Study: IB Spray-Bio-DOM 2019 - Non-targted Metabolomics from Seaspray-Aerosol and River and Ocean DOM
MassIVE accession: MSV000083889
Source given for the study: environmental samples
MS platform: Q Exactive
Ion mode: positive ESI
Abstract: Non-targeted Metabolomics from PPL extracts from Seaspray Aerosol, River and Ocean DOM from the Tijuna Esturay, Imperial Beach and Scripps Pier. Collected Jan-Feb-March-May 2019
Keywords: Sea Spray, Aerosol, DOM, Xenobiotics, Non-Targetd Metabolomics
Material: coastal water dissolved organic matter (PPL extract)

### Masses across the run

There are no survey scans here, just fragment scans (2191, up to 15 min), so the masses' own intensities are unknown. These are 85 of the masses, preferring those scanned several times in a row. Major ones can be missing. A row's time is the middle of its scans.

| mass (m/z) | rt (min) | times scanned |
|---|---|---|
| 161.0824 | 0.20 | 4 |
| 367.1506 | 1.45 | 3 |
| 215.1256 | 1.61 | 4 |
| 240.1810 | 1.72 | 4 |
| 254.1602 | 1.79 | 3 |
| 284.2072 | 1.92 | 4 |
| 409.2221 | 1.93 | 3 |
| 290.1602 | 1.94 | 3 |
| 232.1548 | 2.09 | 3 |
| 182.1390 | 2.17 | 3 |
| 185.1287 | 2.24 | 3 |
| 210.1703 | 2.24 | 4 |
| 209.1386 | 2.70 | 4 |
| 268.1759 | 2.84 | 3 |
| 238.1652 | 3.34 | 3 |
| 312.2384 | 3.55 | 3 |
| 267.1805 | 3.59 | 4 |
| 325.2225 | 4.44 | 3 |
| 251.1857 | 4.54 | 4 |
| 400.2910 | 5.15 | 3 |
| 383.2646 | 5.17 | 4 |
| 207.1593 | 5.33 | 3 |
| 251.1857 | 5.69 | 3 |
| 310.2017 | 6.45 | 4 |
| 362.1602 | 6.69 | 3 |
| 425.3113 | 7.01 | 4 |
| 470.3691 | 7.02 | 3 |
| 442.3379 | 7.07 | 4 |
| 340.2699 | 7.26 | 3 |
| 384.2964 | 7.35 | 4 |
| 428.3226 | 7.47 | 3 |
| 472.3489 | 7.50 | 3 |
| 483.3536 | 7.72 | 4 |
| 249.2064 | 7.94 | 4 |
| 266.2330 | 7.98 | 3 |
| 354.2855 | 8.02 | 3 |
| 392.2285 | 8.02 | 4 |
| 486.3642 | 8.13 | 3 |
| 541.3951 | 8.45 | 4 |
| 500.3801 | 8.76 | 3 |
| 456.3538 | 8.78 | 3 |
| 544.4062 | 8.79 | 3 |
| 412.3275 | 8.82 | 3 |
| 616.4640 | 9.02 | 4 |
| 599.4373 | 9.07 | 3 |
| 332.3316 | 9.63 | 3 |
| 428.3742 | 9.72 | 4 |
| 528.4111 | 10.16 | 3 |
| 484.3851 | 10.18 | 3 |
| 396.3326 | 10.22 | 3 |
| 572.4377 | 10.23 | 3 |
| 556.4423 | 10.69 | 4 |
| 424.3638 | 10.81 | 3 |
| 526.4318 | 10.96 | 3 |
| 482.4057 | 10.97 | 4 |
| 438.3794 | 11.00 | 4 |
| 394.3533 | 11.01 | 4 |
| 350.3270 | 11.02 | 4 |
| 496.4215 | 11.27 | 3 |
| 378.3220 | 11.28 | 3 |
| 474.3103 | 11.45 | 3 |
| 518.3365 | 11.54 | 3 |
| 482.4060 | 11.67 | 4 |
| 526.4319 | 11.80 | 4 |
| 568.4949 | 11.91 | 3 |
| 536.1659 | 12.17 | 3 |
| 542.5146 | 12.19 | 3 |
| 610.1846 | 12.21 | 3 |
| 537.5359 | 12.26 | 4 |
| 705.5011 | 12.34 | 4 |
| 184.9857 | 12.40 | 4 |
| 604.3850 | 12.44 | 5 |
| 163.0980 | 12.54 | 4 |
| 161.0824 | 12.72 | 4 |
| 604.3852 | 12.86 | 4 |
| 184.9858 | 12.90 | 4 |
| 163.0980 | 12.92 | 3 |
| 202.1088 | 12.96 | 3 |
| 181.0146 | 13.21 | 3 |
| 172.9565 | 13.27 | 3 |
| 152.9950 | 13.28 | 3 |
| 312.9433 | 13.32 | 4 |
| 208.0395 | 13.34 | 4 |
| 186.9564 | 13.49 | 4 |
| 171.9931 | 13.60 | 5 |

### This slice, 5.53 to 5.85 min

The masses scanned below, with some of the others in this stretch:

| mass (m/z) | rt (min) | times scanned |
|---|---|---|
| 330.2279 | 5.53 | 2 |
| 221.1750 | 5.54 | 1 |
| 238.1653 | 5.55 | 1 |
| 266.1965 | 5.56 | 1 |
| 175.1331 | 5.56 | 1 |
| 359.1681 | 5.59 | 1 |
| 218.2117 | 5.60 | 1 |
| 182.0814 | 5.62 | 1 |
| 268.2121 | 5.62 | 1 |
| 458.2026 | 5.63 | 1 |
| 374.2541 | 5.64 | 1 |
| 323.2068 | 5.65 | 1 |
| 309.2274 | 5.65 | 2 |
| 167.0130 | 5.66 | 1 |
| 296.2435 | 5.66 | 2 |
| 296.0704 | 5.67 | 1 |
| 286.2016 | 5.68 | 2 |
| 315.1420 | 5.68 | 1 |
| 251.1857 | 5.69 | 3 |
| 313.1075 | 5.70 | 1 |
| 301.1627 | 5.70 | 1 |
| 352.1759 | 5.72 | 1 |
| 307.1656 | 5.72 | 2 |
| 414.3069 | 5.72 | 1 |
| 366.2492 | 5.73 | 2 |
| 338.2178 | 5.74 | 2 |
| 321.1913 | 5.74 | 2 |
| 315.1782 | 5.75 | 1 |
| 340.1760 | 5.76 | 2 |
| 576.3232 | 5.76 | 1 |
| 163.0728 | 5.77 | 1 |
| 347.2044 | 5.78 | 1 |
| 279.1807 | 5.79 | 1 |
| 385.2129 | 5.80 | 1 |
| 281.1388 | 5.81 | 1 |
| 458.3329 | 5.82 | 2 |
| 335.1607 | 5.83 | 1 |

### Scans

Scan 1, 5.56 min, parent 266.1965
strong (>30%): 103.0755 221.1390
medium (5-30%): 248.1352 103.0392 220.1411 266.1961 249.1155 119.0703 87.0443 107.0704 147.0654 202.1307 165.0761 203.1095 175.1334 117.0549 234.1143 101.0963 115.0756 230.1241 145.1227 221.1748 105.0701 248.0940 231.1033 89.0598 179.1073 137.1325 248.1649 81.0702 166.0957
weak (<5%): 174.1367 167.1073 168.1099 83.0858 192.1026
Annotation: Ion formula probably C12H28NO5+. Another ion of the same compound would help confirm this.
Peaks: 81.0702 = C6H9+; 83.0858 = C6H11+; 87.0443 = C4H7O2+; 89.0598 = C4H9O2+ (C8H19NO3 lost); 101.0963 = C6H13O+ (C6H15NO4 lost); 103.0392 = C4H7O3+; 103.0755 = C5H11O2+ (C7H17NO3 lost); 105.0701 = C8H9+; 107.0704 = C4H11O3+ (C8H17NO2 lost); 115.0756 = C6H11O2+; 117.0549 = C5H9O3+; 119.0703 = C5H11O3+ (C7H17NO2 lost); 137.1325 = C10H17+; 145.1227 = C8H17O2+ (C4H11NO3 lost); 165.0761 = C6H13O5+ (C6H15N lost); 167.1073 = C10H15O2+; 175.1334 = C9H19O3+ (C3H9NO2 lost); 221.1390 = C10H21O5+ (C2H7N lost); 221.1748 = C11H25O4+ (CH3NO lost); 266.1961 = C12H28NO5+ precursor

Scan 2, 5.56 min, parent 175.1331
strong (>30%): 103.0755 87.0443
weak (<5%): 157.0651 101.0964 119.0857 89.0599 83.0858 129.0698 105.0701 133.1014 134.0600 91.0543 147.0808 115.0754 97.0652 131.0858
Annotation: Composition C9H19O3+; not identified further.
Peaks: 87.0443 = C4H7O2+ (C5H12O lost); 103.0755 = C5H11O2+ (C4H8O lost)

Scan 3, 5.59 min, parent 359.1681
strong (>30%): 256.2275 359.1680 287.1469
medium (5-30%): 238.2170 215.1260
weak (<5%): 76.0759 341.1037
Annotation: Ion formula probably C15H28NaO8+. Another ion of the same compound would help confirm this.

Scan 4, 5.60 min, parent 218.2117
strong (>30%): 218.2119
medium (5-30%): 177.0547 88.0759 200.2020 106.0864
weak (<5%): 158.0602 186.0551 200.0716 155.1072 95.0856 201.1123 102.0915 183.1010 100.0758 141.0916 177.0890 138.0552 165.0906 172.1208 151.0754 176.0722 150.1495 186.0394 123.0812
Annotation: Ion formula probably C12H28NO2+.

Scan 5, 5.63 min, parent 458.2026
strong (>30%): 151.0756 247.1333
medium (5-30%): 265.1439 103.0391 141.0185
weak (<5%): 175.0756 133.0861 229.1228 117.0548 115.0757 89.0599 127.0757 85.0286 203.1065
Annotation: Likely formula C21H28O10 ([M+NH4]+, ion C21H32NO10+).
Structure candidates for C21H28O10 [M+NH4]+, most likely first: gamma-CEHC glucuronide, Cc1c(OC2OC(C(=O)O)C(O)C(O)C2O)cc2c(c1C)OC(C)(CCC(=O)O)CC2 0.45; something else 0.55
Peaks: 103.0391 = C4H7O3+; 117.0548 = C5H9O3+; 133.0861 = C6H13O3+; 141.0185 = C6H5O4+; 151.0756 = C9H11O2+; 175.0756 = C11H11O2+; 229.1228 = C15H17O2+; 247.1333 = C15H19O3+; 265.1439 = C15H21O4+ (C6H11NO6 lost)

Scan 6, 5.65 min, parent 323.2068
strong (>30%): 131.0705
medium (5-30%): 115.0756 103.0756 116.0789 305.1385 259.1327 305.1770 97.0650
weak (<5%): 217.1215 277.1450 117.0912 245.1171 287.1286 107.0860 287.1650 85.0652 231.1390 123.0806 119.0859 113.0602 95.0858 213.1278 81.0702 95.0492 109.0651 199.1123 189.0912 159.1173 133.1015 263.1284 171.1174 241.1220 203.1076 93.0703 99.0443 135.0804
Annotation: Likely formula C15H30O7 ([M+H]+, ion C15H31O7+).
Peaks: 97.0650 = C6H9O+; 103.0756 = C5H11O2+; 107.0860 = C8H11+; 115.0756 = C6H11O2+; 117.0912 = C6H13O2+; 131.0705 = C6H11O3+ (C9H20O4 lost)

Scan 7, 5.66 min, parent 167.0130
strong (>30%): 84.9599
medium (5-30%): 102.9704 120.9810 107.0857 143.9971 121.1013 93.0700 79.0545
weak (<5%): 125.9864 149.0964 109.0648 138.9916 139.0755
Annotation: Likely inorganic or metal-containing ion.

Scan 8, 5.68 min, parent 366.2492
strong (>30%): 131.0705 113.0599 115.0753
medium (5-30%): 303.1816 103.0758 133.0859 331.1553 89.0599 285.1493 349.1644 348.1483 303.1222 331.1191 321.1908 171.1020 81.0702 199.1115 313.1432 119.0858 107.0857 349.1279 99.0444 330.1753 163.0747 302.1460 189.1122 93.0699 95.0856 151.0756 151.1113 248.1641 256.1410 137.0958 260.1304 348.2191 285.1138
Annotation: Likely formula C17H32O7 ([M+NH4]+, ion C17H36NO7+). This scan alone may not settle the call.
Peaks: 81.0702 = C6H9+; 89.0599 = C4H9O2+; 93.0699 = C7H9+; 95.0856 = C7H11+; 99.0444 = C5H7O2+; 103.0758 = C5H11O2+; 107.0857 = C8H11+; 113.0599 = C6H9O2+; 115.0753 = C6H11O2+; 119.0858 = C9H11+; 131.0705 = C6H11O3+; 133.0859 = C6H13O3+; 137.0958 = C9H13O+; 151.0756 = C9H11O2+; 151.1113 = C10H15O+; 163.0747 = C10H11O2+; 171.1020 = C9H15O3+; 189.1122 = C9H17O4+ (C8H19NO3 lost); 199.1115 = C14H15O+; 248.1641 = C15H22NO2+; 303.1816 = C15H27O6+; 321.1908 = C15H29O7+ (C2H7N lost)

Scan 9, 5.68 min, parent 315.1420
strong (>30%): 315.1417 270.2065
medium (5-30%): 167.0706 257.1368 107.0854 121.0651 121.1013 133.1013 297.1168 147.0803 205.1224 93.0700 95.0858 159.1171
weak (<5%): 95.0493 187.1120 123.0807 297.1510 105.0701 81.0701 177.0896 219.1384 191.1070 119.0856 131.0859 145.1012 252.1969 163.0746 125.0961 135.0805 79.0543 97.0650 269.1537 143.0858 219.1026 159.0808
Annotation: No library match. No formula scored well. Low-mass fragments fit 159.1171 C12H15+, 147.0803 C10H11O+, 145.1012 C11H13+, 143.0858 C11H11+, 135.0805 C9H11O+, 133.1013 C10H13+, 131.0859 C10H11+, 125.0961 C8H13O+, 123.0807 C8H11O+, 121.1013 C9H13+, 121.0651 C8H9O+, 119.0856 C9H11+, 107.0854 C8H11+, 105.0701 C8H9+, 97.0650 C6H9O+, 95.0858 C7H11+, 95.0493 C6H7O+, 93.0700 C7H9+, 81.0701 C6H9+, 79.0543 C6H7+.

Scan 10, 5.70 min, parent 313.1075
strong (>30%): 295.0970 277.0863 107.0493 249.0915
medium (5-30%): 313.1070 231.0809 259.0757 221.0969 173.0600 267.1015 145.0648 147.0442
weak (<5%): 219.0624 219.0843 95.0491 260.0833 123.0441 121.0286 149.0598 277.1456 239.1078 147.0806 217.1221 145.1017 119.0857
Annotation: Composition C18H17O5+; not identified further.
Peaks: 95.0491 = C6H7O+; 107.0493 = C7H7O+; 145.0648 = C10H9O+ (C8H8O4 lost); 147.0442 = C9H7O2+ (C9H10O3 lost); 173.0600 = C11H9O2+ (C7H8O3 lost); 221.0969 = C16H13O+ (C2H4O4 lost); 231.0809 = C17H11O+; 249.0915 = C17H13O2+ (CH2O2 + H2O lost); 259.0757 = C18H11O2+ (3 H2O lost); 267.1015 = C17H15O3+ (CH2O2 lost); 277.0863 = C18H13O3+ (2 H2O lost); 295.0970 = C18H15O4+ (H2O lost); 313.1070 = C18H17O5+ precursor

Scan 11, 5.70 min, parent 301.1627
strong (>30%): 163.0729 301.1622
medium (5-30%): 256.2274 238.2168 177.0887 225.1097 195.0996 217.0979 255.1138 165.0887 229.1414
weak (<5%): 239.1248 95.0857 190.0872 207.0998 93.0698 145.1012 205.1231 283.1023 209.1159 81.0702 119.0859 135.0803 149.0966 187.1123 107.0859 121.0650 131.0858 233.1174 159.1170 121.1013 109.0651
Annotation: Likely formula C11H20N6O4 ([M+H]+, ion C11H21N6O4+). This scan alone may not settle the call.
Structure candidates, most likely first: COCNc1nc(N(CO)COC)nc(N(CO)COC)n1 as [M+H-H2O]+ 0.15; COCNc1nc(NC(C)=O)nc(N(COC)COC)n1 as [M+H]+ 0.06; COCN(CO)c1nc(NCO)nc(N(COC)COC)n1 as [M+H-H2O]+ 0.05; COCNc1nc(N(C)COC)nc(N(C=O)COC)n1 as [M+H]+ 0.03; something else 0.71
Peaks: 163.0729 = C6H7N6+; 165.0887 = C6H9N6+ (C5H12O4 lost); 195.0996 = C7H11N6O+ (C4H10O3 lost); 225.1097 = C8H13N6O2+ (C3H8O2 lost); 229.1414 = C8H17N6O2+ (C3H4O2 lost); 239.1248 = C9H15N6O2+ (C2H6O2 lost); 301.1622 = C11H21N6O4+ precursor

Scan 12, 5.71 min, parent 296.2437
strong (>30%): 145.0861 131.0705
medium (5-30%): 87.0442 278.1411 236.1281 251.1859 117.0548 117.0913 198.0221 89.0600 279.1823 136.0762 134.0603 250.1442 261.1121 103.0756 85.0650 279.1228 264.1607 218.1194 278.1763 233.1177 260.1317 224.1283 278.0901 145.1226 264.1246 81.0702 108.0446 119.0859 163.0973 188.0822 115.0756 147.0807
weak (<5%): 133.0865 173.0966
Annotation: Likely formula C14H30O5 ([M+NH4]+, ion C14H34NO5+). This scan alone may not settle the call.
Peaks: 81.0702 = C6H9+; 85.0650 = C5H9O+; 87.0442 = C4H7O2+; 89.0600 = C4H9O2+; 103.0756 = C5H11O2+; 115.0756 = C6H11O2+; 117.0548 = C5H9O3+; 117.0913 = C6H13O2+; 119.0859 = C9H11+; 131.0705 = C6H11O3+; 133.0865 = C6H13O3+; 145.0861 = C7H13O3+; 145.1226 = C8H17O2+; 251.1859 = C12H27O5+ (C2H7N lost)

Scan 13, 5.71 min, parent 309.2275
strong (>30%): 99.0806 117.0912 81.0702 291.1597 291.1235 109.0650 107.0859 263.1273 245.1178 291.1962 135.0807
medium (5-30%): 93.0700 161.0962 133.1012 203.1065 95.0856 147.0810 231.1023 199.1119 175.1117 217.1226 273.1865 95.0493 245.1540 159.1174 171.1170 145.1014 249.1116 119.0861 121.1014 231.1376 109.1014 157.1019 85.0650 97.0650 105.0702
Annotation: Ion formula probably C15H33O6+. This scan alone may not settle the call.
Structure candidates for C15H32O6 [M+H]+, most likely first: PPG (5), CC(O)COC(C)COC(C)COC(C)COC(C)CO 0.14; 2-[2-(2-hydroxypropoxy)propoxy]-7-methyloctane-1,5,7-triol, CC(O)COC(C)COC(CO)CCC(O)CC(C)(C)O 0.06; CC(O)COC(C)COCC(C)OCC(C)OCC(C)O 0.06; something else 0.74
Peaks: 81.0702 = C6H9+; 85.0650 = C5H9O+; 93.0700 = C7H9+; 95.0493 = C6H7O+; 95.0856 = C7H11+; 97.0650 = C6H9O+; 99.0806 = C6H11O+; 105.0702 = C8H9+; 107.0859 = C8H11+; 109.0650 = C7H9O+; 109.1014 = C8H13+; 117.0912 = C6H13O2+ (C9H20O4 lost); 119.0861 = C9H11+; 121.1014 = C9H13+; 133.1012 = C10H13+; 135.0807 = C9H11O+; 145.1014 = C11H13+; 147.0810 = C10H11O+; 157.1019 = C12H13+; 159.1174 = C12H15+; 161.0962 = C11H13O+

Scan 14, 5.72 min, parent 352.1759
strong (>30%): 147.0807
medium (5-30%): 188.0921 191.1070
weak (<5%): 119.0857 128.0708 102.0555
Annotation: Composition C18H26NO6+; not identified further.
Peaks: 119.0857 = C9H11+; 128.0708 = C6H10NO2+; 147.0807 = C10H11O+; 188.0921 = C8H14NO4+ (C10H12O2 lost); 191.1070 = C12H15O2+ (C6H11NO4 lost)

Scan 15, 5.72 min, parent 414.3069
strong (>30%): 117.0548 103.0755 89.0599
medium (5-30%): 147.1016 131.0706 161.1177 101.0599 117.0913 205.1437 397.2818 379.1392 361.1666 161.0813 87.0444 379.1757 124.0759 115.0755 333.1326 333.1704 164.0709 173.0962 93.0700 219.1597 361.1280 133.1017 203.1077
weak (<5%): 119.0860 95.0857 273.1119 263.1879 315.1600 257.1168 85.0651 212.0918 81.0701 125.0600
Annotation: Likely formula C19H40O8 ([M+NH4]+, ion C19H44NO8+). Likely class: Organooxygen compounds.
Peaks: 81.0701 = C6H9+; 85.0651 = C5H9O+; 87.0444 = C4H7O2+; 89.0599 = C4H9O2+; 93.0700 = C7H9+; 95.0857 = C7H11+; 101.0599 = C5H9O2+; 103.0755 = C5H11O2+; 115.0755 = C6H11O2+; 117.0548 = C5H9O3+; 117.0913 = C6H13O2+; 119.0860 = C9H11+; 125.0600 = C7H9O2+; 131.0706 = C6H11O3+; 133.1017 = C10H13+; 147.1016 = C7H15O3+; 161.0813 = C7H13O4+; 161.1177 = C8H17O3+; 164.0709 = C9H10NO2+; 173.0962 = C12H13O+; 203.1077 = C13H15O2+; 205.1437 = C10H21O4+; 219.1597 = C11H23O4+

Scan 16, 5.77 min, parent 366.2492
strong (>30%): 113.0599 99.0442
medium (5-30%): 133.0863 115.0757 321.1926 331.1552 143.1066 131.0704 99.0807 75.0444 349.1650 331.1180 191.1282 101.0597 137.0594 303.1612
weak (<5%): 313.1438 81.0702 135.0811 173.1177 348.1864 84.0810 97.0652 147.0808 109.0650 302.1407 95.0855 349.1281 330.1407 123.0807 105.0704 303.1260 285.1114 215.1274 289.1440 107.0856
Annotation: Likely formula C17H32O7 ([M+NH4]+, ion C17H36NO7+).
Peaks: 75.0444 = C3H7O2+; 81.0702 = C6H9+; 97.0652 = C6H9O+; 99.0442 = C5H7O2+; 99.0807 = C6H11O+; 101.0597 = C5H9O2+; 113.0599 = C6H9O2+; 115.0757 = C6H11O2+; 131.0704 = C6H11O3+; 133.0863 = C6H13O3+; 135.0811 = C9H11O+; 137.0594 = C8H9O2+; 143.1066 = C8H15O2+; 173.1177 = C9H17O3+ (C8H19NO4 lost); 191.1282 = C9H19O4+ (C8H17NO3 lost)

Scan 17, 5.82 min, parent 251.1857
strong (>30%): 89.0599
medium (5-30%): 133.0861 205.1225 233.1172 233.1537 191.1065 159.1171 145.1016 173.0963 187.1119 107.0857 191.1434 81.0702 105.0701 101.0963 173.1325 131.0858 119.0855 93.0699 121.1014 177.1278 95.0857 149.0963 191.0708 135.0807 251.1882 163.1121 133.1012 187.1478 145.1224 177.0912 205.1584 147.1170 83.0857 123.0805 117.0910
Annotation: Tentatively Tetraethyleneglycol monobutyl ether, CCCCOCCOCCOCCOCCO or a related isomer (C12H26O5, [M+H]+).
Structure candidates for C12H26O5 [M+H]+, most likely first: Tetraethyleneglycol monobutyl ether, CCCCOCCOCCOCCOCCO 0.40; something else 0.60
Peaks: 81.0702 = C6H9+; 83.0857 = C6H11+; 89.0599 = C4H9O2+ (C8H18O3 lost); 93.0699 = C7H9+; 95.0857 = C7H11+; 101.0963 = C6H13O+ (C6H14O4 lost); 105.0701 = C8H9+; 107.0857 = C8H11+; 117.0910 = C6H13O2+ (C6H14O3 lost); 119.0855 = C9H11+; 121.1014 = C9H13+; 123.0805 = C8H11O+; 131.0858 = C10H11+; 133.0861 = C6H13O3+ (C6H14O2 lost); 133.1012 = C10H13+; 135.0807 = C9H11O+; 145.1224 = C8H17O2+ (C4H10O3 lost); 147.1170 = C11H15+; 149.0963 = C10H13O+; 163.1121 = C11H15O+; 251.1882 = C12H27O5+ precursor

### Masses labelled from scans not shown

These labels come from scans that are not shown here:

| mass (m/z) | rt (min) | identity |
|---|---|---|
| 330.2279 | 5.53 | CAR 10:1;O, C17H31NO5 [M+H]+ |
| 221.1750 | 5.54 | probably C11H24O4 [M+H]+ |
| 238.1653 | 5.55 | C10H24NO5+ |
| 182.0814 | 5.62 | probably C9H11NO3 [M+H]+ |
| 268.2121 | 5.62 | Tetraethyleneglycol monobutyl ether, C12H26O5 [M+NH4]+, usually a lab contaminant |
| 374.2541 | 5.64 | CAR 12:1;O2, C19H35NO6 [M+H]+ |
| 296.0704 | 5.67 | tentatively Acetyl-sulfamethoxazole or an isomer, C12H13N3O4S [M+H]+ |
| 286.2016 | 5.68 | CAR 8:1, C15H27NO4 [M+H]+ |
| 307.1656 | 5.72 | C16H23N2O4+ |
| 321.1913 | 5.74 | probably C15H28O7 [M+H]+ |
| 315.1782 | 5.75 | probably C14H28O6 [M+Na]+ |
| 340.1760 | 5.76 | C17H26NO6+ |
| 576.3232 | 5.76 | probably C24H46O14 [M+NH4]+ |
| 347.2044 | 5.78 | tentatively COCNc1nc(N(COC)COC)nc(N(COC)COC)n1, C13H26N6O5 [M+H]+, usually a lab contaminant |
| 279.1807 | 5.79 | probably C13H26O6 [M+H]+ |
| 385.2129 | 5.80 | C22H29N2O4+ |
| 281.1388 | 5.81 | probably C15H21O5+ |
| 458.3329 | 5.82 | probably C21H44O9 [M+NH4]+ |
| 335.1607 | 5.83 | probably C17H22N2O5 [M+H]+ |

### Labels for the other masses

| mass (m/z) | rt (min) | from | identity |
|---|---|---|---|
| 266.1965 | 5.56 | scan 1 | tentatively C12H28NO5+, in a PEG-type series, so probably a contaminant |
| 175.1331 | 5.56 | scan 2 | C9H19O3+ |
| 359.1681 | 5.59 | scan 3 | tentatively C15H28NaO8+ |
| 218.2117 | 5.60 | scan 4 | tentatively C12H28NO2+ |
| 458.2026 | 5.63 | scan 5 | probably C21H28O10 [M+NH4]+ |
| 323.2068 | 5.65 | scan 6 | probably C15H30O7 [M+H]+ |
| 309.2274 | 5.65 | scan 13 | tentatively C15H33O6+ |
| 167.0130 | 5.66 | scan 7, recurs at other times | probably an inorganic or metal-containing ion (perhaps background, or a peak's tail) |
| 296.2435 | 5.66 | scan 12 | probably C14H30O5 [M+NH4]+ |
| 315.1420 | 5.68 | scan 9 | unlabelled |
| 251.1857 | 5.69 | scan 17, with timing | probably [M+H]+ of the molecule that gives 268.2121 (Tetraethyleneglycol monobutyl ether), usually a lab contaminant |
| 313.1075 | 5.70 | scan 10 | C18H17O5+ |
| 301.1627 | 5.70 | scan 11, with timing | probably C11H20N6O4 [M+H]+, though it may just be [M+Na]+ of the molecule that gives 279.1807 (C13H26O6) |
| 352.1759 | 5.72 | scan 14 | C18H26NO6+ |
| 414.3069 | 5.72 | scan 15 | probably C19H40O8 [M+NH4]+ |
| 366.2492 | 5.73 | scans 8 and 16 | probably C17H32O7 [M+NH4]+ |
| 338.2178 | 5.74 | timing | probably [M+NH4]+ of the molecule that gives 321.1913 (C15H28O7) |
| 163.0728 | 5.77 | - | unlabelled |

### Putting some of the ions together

- At 5.62 min, 2 masses probably come from one molecule, Tetraethyleneglycol monobutyl ether (C12H26O5), usually a lab contaminant: 268.2121 [M+NH4]+ and 251.1857 [M+H]+.
- At 5.74 min, 2 masses probably come from one molecule, C15H28O7: 321.1913 [M+H]+ and 338.2178 [M+NH4]+.